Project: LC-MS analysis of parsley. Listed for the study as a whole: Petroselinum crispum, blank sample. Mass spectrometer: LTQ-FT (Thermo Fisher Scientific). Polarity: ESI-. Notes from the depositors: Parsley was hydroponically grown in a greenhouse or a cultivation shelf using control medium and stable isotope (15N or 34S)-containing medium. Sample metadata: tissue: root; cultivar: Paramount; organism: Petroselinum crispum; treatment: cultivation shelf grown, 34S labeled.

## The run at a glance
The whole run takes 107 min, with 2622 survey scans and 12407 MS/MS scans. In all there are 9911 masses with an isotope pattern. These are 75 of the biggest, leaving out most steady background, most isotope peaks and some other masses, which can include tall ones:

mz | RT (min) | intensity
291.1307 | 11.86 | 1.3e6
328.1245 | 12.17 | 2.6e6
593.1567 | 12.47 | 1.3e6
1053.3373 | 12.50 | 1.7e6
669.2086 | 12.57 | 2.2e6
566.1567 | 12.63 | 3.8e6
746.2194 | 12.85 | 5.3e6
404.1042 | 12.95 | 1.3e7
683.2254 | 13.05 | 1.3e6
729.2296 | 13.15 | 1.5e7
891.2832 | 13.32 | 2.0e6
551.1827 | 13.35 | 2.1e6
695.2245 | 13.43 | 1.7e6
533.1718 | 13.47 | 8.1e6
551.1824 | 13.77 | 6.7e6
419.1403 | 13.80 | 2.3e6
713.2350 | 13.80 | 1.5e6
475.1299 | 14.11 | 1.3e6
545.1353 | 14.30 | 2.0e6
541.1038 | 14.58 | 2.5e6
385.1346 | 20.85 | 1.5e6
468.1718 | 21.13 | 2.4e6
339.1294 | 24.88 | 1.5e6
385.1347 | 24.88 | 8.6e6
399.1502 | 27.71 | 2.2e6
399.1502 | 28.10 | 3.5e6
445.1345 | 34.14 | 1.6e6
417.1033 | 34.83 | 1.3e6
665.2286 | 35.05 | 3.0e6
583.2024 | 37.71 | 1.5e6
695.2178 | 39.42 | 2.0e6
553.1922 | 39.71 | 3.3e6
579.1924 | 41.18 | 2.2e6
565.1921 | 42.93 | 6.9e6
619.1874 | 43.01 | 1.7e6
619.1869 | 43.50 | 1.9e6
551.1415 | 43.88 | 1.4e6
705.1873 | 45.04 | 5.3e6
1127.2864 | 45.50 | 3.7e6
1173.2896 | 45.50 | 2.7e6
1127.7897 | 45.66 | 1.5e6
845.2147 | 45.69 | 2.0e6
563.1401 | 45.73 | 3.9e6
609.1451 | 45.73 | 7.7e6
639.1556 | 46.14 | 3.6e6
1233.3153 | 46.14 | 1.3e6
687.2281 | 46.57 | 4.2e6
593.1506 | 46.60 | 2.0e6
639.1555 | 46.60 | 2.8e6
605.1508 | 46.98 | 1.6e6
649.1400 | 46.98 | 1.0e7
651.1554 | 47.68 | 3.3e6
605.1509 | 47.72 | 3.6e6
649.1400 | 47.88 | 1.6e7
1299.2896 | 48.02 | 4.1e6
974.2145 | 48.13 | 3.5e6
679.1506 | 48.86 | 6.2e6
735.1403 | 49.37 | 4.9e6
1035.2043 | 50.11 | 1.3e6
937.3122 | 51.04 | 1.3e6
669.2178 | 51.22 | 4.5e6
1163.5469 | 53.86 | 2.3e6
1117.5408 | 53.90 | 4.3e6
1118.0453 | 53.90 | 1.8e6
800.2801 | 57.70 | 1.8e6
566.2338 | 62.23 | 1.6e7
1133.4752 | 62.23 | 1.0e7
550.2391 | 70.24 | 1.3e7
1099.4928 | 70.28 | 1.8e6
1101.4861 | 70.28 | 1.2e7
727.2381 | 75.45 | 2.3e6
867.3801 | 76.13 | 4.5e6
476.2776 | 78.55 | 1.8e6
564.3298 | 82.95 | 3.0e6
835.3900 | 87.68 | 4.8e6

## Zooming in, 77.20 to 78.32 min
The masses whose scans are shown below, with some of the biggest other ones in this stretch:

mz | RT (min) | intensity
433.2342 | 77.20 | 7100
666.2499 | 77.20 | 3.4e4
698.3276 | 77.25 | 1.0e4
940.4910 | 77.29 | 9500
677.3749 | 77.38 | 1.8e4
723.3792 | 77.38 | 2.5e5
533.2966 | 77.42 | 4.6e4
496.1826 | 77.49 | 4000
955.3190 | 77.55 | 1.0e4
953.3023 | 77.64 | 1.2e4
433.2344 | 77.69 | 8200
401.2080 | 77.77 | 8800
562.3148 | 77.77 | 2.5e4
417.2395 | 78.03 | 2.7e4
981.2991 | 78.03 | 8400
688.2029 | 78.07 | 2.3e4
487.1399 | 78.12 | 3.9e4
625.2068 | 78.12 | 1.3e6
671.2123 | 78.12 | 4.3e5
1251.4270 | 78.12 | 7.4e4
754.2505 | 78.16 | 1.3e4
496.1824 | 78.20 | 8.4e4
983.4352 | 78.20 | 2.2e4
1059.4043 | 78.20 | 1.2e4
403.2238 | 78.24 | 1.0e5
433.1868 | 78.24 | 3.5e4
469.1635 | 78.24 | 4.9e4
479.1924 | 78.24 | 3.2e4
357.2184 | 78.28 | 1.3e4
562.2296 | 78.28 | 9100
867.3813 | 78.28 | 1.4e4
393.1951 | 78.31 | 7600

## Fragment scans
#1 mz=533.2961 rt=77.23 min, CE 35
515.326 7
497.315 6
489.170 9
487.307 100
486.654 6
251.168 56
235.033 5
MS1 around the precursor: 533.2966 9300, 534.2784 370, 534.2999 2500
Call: Composition C26H45O11-; not identified further. A better scan would help confirm this. Much of the strong signal is not assigned to this ion.

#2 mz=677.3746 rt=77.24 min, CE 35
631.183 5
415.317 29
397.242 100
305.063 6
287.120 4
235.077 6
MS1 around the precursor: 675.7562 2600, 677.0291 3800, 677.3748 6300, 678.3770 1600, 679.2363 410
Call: Tentative composition C33H57O14-. Another ion of the same compound would help confirm this.

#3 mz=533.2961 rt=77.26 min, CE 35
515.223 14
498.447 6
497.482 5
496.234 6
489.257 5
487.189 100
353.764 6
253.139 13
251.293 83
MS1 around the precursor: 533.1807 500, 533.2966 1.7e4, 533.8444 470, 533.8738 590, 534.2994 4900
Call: Composition C26H45O11-; not identified further. A better scan would help confirm this. Much of the strong signal is not assigned to this ion.

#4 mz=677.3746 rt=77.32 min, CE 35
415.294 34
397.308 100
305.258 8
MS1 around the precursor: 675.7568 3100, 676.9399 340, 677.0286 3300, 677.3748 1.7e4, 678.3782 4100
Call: Ranked ion formulas (unconfirmed): C27H58N4O13P-, score 0.59.

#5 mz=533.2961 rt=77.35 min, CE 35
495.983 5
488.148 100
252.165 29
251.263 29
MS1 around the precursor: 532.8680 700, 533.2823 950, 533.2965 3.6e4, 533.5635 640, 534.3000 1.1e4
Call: Composition C26H45O11-; not identified further. A better scan would help confirm this. Much of the strong signal is not assigned to this ion.

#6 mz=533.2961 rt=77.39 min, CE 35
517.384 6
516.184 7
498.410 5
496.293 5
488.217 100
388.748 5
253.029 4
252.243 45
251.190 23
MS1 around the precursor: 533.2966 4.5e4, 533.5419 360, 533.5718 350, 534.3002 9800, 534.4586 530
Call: Composition C26H45O11-; not identified further. A better scan would help confirm this. Much of the strong signal is not assigned to this ion.

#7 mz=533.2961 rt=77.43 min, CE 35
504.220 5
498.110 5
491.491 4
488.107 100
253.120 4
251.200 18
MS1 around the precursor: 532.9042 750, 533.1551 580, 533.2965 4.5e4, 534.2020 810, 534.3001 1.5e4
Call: Composition C26H45O11-; not identified further. A better scan would help confirm this. Much of the strong signal is not assigned to this ion.

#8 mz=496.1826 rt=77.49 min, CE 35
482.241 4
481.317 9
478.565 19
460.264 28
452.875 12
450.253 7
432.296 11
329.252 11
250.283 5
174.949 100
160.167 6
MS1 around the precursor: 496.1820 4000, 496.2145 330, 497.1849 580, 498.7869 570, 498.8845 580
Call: Ranked ion formulas (unconfirmed): C19H36N3O6P2S-, score 0.16.

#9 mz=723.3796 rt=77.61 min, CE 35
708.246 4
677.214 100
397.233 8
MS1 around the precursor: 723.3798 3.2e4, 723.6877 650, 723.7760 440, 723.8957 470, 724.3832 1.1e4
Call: Tentative composition C34H59O16-. A better scan would help confirm this. Much of the strong signal is not assigned to this ion.

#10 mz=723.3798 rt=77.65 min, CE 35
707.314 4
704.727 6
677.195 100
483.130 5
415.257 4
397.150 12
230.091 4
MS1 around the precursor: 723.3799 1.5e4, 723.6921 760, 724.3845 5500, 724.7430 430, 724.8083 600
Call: Tentative composition C34H59O16-. A better scan would help confirm this. Much of the strong signal is not assigned to this ion.

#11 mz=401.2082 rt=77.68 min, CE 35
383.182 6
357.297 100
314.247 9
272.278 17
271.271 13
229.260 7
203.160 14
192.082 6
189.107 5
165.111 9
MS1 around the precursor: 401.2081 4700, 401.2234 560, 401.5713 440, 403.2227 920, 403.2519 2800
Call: Composition C22H29N2O5-; not identified further. A better scan would help confirm this. Much of the strong signal is not assigned to this ion.

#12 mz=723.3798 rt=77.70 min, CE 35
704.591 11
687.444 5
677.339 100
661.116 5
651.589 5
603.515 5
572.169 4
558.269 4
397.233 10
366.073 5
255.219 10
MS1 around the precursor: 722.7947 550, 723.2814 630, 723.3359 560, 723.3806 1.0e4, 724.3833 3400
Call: Tentative composition C34H59O16-. A better scan would help confirm this. (p = 0.72).
Peaks:
- 677.339 C32H53O15- (C2H6O lost)

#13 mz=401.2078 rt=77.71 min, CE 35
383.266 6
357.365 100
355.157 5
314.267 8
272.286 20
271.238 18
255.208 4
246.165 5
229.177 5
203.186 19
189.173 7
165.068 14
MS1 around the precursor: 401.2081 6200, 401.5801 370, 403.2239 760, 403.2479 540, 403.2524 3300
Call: Composition C22H29N2O5-; not identified further. A better scan would help confirm this. Much of the strong signal is not assigned to this ion.

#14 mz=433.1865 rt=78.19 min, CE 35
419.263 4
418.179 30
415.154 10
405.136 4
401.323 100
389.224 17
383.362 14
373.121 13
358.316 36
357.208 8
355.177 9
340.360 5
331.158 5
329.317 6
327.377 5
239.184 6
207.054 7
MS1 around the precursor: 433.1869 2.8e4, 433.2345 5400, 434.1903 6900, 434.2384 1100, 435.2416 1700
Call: Tentative composition C23H29O8-. Much of the strong signal is not assigned to this ion.

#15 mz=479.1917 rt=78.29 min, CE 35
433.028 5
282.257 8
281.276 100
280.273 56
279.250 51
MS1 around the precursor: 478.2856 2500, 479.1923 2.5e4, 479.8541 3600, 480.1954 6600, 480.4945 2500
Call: Comes out with scan 14, and together they fit one molecule, C23H30O8, as [M-H]- there and [M+HCOO]- here. That would make the ion C24H31O10-.

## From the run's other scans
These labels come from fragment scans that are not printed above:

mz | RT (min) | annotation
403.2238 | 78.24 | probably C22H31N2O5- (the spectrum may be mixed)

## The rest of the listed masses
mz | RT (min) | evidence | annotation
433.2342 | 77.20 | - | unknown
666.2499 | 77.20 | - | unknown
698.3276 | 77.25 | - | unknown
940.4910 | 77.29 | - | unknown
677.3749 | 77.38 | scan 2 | tentatively C33H57O14-
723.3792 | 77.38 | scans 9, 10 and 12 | tentatively C34H59O16- (the spectrum may be mixed)
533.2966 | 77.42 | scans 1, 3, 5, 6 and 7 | probably C26H45O11- (the spectrum may be mixed)
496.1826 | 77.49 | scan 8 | unknown
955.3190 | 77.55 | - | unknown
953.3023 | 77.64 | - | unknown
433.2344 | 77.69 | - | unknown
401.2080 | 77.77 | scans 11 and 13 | probably C22H29N2O5- (the spectrum may be mixed)
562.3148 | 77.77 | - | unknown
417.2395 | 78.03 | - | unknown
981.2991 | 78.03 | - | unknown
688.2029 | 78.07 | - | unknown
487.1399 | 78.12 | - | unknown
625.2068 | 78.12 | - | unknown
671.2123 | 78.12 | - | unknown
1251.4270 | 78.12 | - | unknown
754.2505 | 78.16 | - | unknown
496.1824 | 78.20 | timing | probably [M+NO3]- of the molecule that gives 433.1868 (tentatively C23H30O8)
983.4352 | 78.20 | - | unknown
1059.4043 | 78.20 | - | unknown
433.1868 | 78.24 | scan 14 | tentatively C23H29O8- (the spectrum may be mixed), which with 479.1924, 469.1635, 496.1824 and 867.3813 fits [M-H]- of C23H30O8
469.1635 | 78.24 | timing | probably [M+Cl]- of the molecule that gives 433.1868 (tentatively C23H30O8)
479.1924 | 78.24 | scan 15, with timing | probably [M+HCOO]- of the molecule that gives 433.1868 (tentatively C23H30O8)
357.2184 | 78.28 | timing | probably [M-H]- of the molecule that gives 403.2238 (C21H30N2O3)
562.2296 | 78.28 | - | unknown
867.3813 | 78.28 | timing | probably [2M-H]- of the molecule that gives 433.1868 (tentatively C23H30O8)
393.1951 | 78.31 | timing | probably [M+Cl]- of the molecule that gives 403.2238 (C21H30N2O3)

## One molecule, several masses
- At 78.24 min, 5 masses probably come from one molecule, C23H30O8: 433.1868 [M-H]-, 479.1924 [M+HCOO]-, 469.1635 [M+Cl]-, 496.1824 [M+NO3]- and 867.3813 [2M-H]-.
- At 78.24 min, 3 masses probably come from one molecule, C21H30N2O3: 403.2238 [M+HCOO]-, 357.2184 [M-H]- and 393.1951 [M+Cl]-.